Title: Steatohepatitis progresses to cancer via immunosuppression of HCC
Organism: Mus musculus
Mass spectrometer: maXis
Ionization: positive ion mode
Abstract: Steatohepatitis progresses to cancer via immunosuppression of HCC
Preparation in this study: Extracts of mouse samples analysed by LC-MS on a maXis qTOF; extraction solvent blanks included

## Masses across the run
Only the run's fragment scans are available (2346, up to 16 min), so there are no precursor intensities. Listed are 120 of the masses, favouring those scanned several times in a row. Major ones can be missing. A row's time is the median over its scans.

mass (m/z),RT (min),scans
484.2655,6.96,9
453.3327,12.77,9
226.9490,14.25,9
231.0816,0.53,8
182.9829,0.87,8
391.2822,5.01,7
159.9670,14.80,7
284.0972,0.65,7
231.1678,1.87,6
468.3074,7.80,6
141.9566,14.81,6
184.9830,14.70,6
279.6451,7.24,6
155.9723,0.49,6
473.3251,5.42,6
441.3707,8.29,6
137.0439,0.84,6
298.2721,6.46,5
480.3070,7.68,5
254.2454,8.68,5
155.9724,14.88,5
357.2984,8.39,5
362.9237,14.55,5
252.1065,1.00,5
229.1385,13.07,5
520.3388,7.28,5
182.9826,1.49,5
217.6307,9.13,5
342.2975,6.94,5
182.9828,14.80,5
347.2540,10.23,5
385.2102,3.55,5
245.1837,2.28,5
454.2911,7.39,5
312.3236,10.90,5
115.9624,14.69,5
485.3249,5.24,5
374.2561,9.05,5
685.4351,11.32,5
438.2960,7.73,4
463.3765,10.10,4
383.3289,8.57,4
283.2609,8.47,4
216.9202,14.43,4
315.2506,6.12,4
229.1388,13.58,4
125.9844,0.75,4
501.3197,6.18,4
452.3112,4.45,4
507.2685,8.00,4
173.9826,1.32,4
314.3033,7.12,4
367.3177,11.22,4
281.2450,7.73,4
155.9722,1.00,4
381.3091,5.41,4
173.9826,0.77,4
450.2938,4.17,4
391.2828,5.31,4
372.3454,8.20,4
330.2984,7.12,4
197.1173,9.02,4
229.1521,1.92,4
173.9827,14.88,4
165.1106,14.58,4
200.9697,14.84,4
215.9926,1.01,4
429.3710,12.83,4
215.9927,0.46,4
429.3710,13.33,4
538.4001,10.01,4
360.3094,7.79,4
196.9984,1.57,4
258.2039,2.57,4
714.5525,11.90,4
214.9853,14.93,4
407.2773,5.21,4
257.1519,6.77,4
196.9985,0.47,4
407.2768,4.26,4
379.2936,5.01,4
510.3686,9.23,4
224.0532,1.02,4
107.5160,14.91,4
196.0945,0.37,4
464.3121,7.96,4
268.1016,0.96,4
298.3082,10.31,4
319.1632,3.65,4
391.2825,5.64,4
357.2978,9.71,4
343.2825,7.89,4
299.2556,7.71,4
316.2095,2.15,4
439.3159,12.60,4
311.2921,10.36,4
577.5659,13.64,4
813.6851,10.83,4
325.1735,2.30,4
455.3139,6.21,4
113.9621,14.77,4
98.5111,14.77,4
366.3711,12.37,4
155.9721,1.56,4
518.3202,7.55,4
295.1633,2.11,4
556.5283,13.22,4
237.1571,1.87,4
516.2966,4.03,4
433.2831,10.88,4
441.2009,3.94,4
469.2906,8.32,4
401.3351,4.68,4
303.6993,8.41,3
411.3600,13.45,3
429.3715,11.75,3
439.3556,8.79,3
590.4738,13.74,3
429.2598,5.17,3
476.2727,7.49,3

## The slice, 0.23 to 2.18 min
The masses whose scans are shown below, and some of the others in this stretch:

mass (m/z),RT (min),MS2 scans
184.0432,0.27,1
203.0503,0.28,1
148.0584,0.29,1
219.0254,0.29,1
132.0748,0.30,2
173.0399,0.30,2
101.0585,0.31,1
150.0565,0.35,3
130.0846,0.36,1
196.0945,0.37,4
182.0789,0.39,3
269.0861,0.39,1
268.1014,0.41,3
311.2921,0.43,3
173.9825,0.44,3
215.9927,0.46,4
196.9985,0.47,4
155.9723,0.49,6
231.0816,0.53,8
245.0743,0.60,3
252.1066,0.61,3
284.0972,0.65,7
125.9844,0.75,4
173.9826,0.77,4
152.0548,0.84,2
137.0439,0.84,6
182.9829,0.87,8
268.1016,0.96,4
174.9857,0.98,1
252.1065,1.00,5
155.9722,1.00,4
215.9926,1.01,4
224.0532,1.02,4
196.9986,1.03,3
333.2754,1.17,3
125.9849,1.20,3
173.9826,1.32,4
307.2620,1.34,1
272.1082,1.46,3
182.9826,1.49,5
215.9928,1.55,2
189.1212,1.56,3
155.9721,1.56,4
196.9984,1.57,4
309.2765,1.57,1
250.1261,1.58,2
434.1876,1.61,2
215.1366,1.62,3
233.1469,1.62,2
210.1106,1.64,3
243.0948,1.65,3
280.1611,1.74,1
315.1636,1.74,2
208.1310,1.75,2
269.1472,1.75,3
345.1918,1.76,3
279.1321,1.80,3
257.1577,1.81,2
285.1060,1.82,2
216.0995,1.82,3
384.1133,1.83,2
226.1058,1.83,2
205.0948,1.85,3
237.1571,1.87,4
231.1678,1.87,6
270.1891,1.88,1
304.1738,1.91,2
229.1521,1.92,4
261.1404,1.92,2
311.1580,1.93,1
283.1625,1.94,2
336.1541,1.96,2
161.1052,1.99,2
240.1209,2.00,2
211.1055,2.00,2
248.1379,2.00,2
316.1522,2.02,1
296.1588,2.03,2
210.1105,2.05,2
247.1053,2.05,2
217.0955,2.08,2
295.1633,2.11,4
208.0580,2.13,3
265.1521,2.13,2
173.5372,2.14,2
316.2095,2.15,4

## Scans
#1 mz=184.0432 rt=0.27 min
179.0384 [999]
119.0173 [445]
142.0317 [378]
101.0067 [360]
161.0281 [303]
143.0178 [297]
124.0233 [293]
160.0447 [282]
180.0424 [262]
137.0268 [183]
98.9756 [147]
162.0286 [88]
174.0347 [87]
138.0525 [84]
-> Neutral losses: C2H2O to 142.0317.

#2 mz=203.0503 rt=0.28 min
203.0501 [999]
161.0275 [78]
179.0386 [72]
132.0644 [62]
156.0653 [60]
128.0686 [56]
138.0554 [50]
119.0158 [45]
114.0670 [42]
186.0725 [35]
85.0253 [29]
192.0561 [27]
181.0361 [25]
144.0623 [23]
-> No confident match or formula.

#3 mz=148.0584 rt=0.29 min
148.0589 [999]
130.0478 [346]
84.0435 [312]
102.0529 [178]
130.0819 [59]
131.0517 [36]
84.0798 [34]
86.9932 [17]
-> Likely glutamic acid, NC(CCC(=O)O)C(=O)O (C5H9NO4, [M+H]+). Estimated probability 0.77. Class: Carboxylic acids and derivatives.
Chance of each structure for C5H9NO4 [M+H]+:
  glutamic acid, NC(CCC(=O)O)C(=O)O (77%)
  not listed (23%)
Peak formulas, by exact mass:
  84.0435: C4H6NO+
  102.0529: C4H8NO2+
  130.0478: C5H8NO3+
  148.0589: C5H10NO4+ (precursor)

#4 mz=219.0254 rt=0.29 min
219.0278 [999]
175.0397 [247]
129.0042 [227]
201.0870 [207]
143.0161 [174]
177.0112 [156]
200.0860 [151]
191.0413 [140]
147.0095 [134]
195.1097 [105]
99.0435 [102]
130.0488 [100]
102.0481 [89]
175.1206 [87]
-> Low-mass fragments fit 130.0488 C5H8NO3+, 99.0435 C5H7O2+.

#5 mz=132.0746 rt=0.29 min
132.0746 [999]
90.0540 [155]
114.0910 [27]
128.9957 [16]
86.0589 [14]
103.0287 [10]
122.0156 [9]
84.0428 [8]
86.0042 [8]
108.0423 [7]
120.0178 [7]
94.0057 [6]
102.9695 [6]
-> Low-mass fragments fit 90.0540 C3H8NO2+, 86.0589 C4H8NO+.

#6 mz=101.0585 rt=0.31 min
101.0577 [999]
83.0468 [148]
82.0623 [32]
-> Composition C5H9O2+; not identified further. This scan alone may not settle the call.

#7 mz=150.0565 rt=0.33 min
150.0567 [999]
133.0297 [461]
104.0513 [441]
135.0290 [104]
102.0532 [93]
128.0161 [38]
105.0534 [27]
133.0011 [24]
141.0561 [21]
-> Tentative composition C5H12NO2S+. This scan alone may not settle the call. Estimated probability 0.57.
Chance of each structure for C5H11NO2S [M+H]+:
  Methionine, CSCCC(N)C(=O)O (50%)
  not listed (50%)
Peak formulas, by exact mass:
  102.0532: C4H8NO2+
  104.0513: C4H10NS+
  133.0297: C5H9O2S+
  150.0567: C5H12NO2S+ (precursor)

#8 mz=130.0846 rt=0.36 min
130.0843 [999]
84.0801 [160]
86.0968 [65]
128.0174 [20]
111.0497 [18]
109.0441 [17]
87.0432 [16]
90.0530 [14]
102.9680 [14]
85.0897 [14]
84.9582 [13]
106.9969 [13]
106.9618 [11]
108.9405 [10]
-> Likely formula C6H11NO2 ([M+H]+, ion C6H12NO2+). Estimated probability 0.81. Class: Carboxylic acids and derivatives. This scan alone may not settle the call.
Chance of each structure for C6H11NO2 [M+H]+:
  Pipecolic acid, O=C(O)C1CCCCN1 (15%)
  N-Methyl-L-proline, CN1CCCC1C(=O)O (4%)
  cycloleucine, NC1(C(=O)O)CCCC1 (3%)
  not listed (78%)
Peak formulas, by exact mass:
  84.0801: C5H10N+
  87.0432: C4H7O2+
  90.0530: C3H8NO2+
  130.0843: C6H12NO2+ (precursor)

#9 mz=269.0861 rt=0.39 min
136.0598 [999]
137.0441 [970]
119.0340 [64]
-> Likely Inosine, O=c1nc[nH]c2c1ncn2C1OC(CO)C(O)C1O (C10H12N4O5, [M+H]+). Estimated probability 0.87. Class: Purine nucleosides.
Chance of each structure for C10H12N4O5 [M+H]+:
  Inosine, O=c1nc[nH]c2c1ncn2C1OC(CO)C(O)C1O (87%)
  not listed (13%)
Peak formulas, by exact mass:
  119.0340: C5H3N4+
  136.0598: C4H10NO4+
  137.0441: C5H5N4O+ (*n1cnc2c(=O)nc[nH]c21)

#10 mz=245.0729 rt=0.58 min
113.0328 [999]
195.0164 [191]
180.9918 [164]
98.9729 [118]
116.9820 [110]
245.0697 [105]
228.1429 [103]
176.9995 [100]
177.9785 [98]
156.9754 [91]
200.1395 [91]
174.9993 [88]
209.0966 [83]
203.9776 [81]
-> No annotation.

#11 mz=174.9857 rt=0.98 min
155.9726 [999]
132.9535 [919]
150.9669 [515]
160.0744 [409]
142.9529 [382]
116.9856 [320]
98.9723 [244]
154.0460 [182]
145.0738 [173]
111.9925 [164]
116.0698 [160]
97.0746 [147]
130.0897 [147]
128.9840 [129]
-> No annotation.

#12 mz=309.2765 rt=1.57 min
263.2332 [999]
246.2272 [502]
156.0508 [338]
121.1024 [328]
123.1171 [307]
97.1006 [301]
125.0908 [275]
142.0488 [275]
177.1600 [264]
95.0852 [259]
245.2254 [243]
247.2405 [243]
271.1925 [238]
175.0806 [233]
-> Tentative composition C20H37O2+. Much of the strong signal is not assigned to this ion.

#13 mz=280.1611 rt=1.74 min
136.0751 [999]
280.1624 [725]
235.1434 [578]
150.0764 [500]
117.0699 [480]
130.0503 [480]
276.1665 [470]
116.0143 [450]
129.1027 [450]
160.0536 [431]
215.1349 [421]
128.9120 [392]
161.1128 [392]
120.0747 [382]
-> Tentative composition C12H23N3NaO3+. This ion alone may not settle the call.

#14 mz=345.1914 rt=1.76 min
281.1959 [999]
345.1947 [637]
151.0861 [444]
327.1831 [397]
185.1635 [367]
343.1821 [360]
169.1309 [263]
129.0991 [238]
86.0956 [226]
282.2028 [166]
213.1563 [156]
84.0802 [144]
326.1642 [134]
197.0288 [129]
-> Low-mass fragments fit 86.0956 C5H12N+, 84.0802 C5H10N+. Possible markers: 86.0956 (leucine or isoleucine immonium).

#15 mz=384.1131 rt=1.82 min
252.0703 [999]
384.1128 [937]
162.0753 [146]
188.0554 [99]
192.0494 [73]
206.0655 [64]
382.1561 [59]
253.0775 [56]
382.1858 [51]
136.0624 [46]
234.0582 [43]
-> Tentative: S-N6-succinyladenosine (C14H17N5O8, [M+H]+), C1(O)C(CO)OC(n2cnc3c(NC(CC(=O)O)C(=O)O)ncnc32)C1O, or a close isomer.
Peak formulas, by exact mass:
  188.0554: C8H6N5O+
  206.0655: C8H8N5O2+
  252.0703: C9H10N5O4+
  384.1128: C14H18N5O8+ (precursor)

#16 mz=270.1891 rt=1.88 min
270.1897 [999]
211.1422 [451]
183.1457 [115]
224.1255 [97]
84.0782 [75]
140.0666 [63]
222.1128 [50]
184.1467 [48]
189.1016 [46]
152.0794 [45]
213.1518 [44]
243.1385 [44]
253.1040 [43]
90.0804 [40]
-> Tentative composition C12H24N5O2+. This scan alone may not settle the call. Estimated probability 0.66.
Chance of each structure for C12H23N5O2 [M+H]+:
  cyclo(L-Leu-Arg), CC(C)CC1NC(=O)C(CCCNC(=N)N)NC1=O (24%)
  CCC(C)C1NC(=O)C(CCCNC(=N)N)NC1=O (in silico) (4%)
  not listed (72%)
Peak formulas, by exact mass:
  140.0666: C5H8N4O+•
  152.0794: C7H10N3O+
  211.1422: C11H19N2O2+
  224.1255: C10H16N4O2+•
  270.1897: C12H24N5O2+ (precursor)

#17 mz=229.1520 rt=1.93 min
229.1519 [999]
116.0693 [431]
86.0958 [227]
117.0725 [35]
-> Likely formula C11H20N2O3 ([M+H]+, ion C11H21N2O3+). This scan alone may not settle the call. Estimated probability 0.93.
Chance of each structure for C11H20N2O3 [M+H]+:
  H-Ile-Pro-OH, CCC(C)C(N)C(=O)N1CCCC1C(=O)O (17%)
  Leucylproline, CC(C)CC(N)C(=O)N1CCCC1C(=O)O (13%)
  not listed (70%)
Peak formulas, by exact mass:
  86.0958: C5H12N+
  116.0693: C5H10NO2+
  229.1519: C11H21N2O3+ (precursor)

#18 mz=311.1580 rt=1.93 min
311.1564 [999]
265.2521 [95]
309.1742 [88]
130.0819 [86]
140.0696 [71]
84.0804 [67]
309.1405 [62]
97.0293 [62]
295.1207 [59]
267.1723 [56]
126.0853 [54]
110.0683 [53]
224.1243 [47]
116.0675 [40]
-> Tentative composition C15H23N2O5+. This scan alone may not settle the call.

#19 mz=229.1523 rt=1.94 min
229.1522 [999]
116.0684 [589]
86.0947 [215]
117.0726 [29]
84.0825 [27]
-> Likely formula C11H20N2O3 ([M+H]+, ion C11H21N2O3+). Estimated probability 0.92. Class: Carboxylic acids and derivatives. This scan alone may not settle the call.
Chance of each structure for C11H20N2O3 [M+H]+:
  H-Ile-Pro-OH, CCC(C)C(N)C(=O)N1CCCC1C(=O)O (17%)
  Leucylproline, CC(C)CC(N)C(=O)N1CCCC1C(=O)O (13%)
  not listed (70%)
Peak formulas, by exact mass:
  86.0947: C5H12N+
  116.0684: C5H10NO2+
  229.1522: C11H21N2O3+ (precursor)

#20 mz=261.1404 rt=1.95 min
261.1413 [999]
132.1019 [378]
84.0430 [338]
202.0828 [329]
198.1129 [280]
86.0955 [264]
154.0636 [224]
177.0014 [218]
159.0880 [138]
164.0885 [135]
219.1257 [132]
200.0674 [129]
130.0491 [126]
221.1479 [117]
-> Low-mass fragments fit 86.0955 C5H12N+. Possible markers: 86.0955 (leucine or isoleucine immonium).

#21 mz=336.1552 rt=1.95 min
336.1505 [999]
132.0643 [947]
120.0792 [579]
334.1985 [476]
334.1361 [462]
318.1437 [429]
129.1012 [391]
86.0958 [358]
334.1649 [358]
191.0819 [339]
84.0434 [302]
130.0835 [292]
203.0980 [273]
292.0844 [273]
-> Tentative composition C16H22N3O5+. This scan alone may not settle the call.

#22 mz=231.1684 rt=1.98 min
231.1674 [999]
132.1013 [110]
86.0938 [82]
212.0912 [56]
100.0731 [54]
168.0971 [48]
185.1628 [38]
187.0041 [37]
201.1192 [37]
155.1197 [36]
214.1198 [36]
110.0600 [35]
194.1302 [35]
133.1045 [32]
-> Composition C11H23N2O3+; not identified further. This scan alone may not settle the call.

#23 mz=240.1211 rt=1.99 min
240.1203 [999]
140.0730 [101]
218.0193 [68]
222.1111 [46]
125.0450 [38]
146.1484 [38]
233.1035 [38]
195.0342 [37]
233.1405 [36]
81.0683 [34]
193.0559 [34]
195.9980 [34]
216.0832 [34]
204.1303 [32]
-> Tentative composition C12H18NO4+. This scan alone may not settle the call.

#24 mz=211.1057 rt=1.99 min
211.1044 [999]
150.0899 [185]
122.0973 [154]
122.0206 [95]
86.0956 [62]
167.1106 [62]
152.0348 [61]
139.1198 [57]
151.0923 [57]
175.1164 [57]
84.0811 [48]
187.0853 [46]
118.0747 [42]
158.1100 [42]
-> Composition C10H15N2O3+; not identified further. This scan alone may not settle the call.

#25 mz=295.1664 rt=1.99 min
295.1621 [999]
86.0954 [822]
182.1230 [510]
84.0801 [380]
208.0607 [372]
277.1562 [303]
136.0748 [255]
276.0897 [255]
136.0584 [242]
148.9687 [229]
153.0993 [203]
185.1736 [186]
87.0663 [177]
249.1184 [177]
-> Composition C15H23N2O4+; not identified further. This scan alone may not settle the call.

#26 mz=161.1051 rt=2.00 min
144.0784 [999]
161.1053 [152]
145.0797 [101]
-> Tentative composition C8H14N2Na+. This ion alone may not settle the call.

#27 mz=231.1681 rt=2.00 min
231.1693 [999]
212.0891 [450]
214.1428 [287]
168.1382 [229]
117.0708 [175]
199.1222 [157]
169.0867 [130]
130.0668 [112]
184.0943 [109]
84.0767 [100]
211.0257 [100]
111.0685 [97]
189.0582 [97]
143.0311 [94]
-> Tentative composition C11H23N2O3+. This scan alone may not settle the call.

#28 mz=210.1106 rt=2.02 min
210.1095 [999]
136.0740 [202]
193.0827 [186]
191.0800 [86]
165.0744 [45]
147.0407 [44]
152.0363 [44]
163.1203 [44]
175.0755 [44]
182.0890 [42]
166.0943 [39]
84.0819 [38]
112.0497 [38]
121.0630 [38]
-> Tentative composition C11H16NO3+.

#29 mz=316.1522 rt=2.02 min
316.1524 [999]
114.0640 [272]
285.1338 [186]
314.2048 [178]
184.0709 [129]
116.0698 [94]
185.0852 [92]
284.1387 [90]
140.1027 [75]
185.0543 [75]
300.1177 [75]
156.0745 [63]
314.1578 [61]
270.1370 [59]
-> Low-mass fragments fit 156.0745 C6H10N3O2+, 116.0698 C5H10NO2+, 114.0640 C4H8N3O+.

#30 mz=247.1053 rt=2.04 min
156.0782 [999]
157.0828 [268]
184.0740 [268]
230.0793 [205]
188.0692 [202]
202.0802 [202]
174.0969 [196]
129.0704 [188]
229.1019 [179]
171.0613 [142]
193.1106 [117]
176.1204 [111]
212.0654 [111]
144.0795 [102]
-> Candidate ion formulas, none certain: C13H15N2O3+ 0.77. Top candidate: [M+H]+ of C13H14N2O3. If C13H15N2O3+: assigned ions: 230.0793 C13H12NO3+, 188.0692 C11H10NO2+, 156.0782 C11H10N+, 144.0795 C10H10N+.

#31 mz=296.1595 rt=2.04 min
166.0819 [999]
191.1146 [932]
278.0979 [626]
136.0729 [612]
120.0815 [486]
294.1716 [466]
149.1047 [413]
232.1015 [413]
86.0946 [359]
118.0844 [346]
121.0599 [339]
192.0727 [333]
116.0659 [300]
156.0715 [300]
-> Low-mass fragments fit 118.0844 C5H12NO2+, 86.0946 C5H12N+. Possible markers: 86.0946 (leucine or isoleucine immonium).

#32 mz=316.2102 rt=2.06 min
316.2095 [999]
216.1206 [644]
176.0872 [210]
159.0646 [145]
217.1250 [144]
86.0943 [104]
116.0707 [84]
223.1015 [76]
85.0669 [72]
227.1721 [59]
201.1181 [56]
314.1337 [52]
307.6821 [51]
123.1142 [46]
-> Likely formula C16H29NO5 ([M+H]+, ion C16H30NO5+). Estimated probability 0.83.
Chance of each structure for C16H29NO5 [M+H]+:
  COC(=O)CCC(=O)OCCN1C(C)(C)CC(O)CC1(C)C (38%)
  C=C(CC(=O)OC)OOCCN1C(C)(C)CC(O)CC1(C)C (17%)
  not listed (45%)
Peak formulas, by exact mass:
  159.0646: C7H11O4+
  216.1206: C10H18NO4+
  316.2095: C16H30NO5+ (precursor)

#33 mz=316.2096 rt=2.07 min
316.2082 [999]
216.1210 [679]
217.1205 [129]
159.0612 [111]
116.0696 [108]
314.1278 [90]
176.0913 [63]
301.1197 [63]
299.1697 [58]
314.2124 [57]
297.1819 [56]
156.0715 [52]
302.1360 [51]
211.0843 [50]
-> Tentative composition C16H30NO5+. This scan alone may not settle the call. Estimated probability 0.72.
Chance of each structure for C16H29NO5 [M+H]+:
  COC(=O)CCC(=O)OCCN1C(C)(C)CC(O)CC1(C)C (28%)
  C=C(CC(=O)OC)OOCCN1C(C)(C)CC(O)CC1(C)C (6%)
  not listed (66%)
Peak formulas, by exact mass:
  116.0696: C5H10NO2+
  216.1210: C10H18NO4+
  217.1205: C14H17O2+
  316.2082: C16H30NO5+ (precursor)

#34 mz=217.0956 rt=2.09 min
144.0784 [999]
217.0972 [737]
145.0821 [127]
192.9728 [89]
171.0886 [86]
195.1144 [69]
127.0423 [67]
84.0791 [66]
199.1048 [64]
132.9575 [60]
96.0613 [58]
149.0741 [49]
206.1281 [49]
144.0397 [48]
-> Candidate ion formulas, none certain: C12H13N2O2+ 0.84. Top candidate: [M+H]+ of C12H12N2O2. If C12H13N2O2+: assigned product ions: 171.0886 C11H11N2+, 144.0784 C10H10N+.

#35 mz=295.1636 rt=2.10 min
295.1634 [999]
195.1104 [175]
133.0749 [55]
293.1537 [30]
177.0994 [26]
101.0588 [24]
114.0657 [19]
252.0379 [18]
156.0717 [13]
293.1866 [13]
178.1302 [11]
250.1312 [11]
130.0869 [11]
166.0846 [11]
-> Tentative composition C15H23N2O4+. Estimated probability 0.58.
Chance of each structure for C15H22N2O4 [M+H]+:
  CC(C)(C)OC(=O)NC(CO)C(=O)NCc1ccccc1 (15%)
  not listed (85%)
Peak formulas, by exact mass:
  101.0588: C5H9O2+
  133.0749: C8H9N2+
  166.0846: C9H12NO2+
  177.0994: C10H13N2O+
  195.1104: C10H15N2O2+
  295.1634: C15H23N2O4+ (precursor)

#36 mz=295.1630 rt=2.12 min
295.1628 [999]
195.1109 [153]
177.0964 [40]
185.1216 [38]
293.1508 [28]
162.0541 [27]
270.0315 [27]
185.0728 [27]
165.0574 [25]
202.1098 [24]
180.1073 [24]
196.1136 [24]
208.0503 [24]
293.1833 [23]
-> Tentative composition C15H23N2O4+. This scan alone may not settle the call.

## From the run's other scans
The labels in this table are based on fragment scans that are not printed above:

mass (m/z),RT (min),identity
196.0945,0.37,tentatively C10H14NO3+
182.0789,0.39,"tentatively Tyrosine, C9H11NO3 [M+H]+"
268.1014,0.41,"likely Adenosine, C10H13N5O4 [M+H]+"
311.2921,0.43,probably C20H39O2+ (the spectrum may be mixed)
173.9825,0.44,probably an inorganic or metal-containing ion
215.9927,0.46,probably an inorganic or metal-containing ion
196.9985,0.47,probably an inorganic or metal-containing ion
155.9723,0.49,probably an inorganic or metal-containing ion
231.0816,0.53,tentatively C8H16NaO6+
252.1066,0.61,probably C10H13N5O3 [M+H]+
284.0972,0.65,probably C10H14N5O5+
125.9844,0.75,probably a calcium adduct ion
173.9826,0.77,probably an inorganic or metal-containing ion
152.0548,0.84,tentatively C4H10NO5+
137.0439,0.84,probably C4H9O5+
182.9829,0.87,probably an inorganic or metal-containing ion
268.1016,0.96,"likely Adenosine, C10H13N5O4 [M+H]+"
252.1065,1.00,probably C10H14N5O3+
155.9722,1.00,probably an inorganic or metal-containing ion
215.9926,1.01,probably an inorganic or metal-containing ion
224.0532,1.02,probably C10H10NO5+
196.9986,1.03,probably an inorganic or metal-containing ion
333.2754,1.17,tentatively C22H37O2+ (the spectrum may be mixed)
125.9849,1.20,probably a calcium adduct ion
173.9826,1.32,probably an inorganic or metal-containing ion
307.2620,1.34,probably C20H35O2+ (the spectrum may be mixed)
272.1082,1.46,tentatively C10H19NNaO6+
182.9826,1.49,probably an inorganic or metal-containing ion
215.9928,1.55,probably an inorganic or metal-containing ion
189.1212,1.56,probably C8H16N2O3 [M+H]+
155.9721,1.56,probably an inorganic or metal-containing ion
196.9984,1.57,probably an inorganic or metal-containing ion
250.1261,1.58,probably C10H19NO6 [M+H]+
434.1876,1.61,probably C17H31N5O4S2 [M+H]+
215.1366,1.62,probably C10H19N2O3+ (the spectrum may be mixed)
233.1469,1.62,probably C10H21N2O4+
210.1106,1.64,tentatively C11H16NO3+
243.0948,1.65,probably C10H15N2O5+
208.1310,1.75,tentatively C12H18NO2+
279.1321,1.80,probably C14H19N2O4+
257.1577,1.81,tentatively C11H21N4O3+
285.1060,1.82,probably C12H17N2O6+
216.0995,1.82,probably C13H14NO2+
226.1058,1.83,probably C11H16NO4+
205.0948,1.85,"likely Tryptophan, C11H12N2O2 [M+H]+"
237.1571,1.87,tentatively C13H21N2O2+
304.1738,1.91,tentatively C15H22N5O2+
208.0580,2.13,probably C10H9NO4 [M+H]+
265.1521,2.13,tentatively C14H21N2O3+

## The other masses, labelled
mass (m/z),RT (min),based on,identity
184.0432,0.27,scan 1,unlabelled
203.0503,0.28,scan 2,unlabelled
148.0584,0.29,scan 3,"likely glutamic acid, C5H9NO4 [M+H]+"
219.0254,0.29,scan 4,unlabelled
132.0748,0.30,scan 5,unlabelled
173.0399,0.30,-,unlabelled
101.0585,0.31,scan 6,probably C5H9O2+
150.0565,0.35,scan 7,tentatively C5H12NO2S+
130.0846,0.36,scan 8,probably C6H11NO2 [M+H]+
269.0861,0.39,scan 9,"likely Inosine, C10H12N4O5 [M+H]+"
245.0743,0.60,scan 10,unlabelled
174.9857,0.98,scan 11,unlabelled
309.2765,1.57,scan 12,tentatively C20H37O2+ (the spectrum may be mixed)
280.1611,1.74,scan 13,tentatively C12H23N3NaO3+
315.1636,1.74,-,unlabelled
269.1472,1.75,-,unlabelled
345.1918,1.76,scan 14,unlabelled
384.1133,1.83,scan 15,"tentatively S-N6-succinyladenosine or an isomer, C14H17N5O8 [M+H]+"
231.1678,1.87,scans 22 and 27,probably C11H23N2O3+
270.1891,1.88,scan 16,tentatively C12H24N5O2+
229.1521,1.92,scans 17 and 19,probably C11H20N2O3 [M+H]+
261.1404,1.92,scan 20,unlabelled
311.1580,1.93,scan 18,tentatively C15H23N2O5+
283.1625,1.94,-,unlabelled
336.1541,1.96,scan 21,tentatively C16H22N3O5+
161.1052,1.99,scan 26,tentatively C8H14N2Na+
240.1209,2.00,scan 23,tentatively C12H18NO4+
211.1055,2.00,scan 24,probably C10H15N2O3+
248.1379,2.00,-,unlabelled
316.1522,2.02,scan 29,unlabelled
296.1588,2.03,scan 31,unlabelled
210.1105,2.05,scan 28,tentatively C11H16NO3+
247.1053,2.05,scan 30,unlabelled
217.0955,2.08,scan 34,unlabelled
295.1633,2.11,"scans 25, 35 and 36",probably C15H23N2O4+
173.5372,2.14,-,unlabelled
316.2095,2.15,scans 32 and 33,probably C16H29NO5 [M+H]+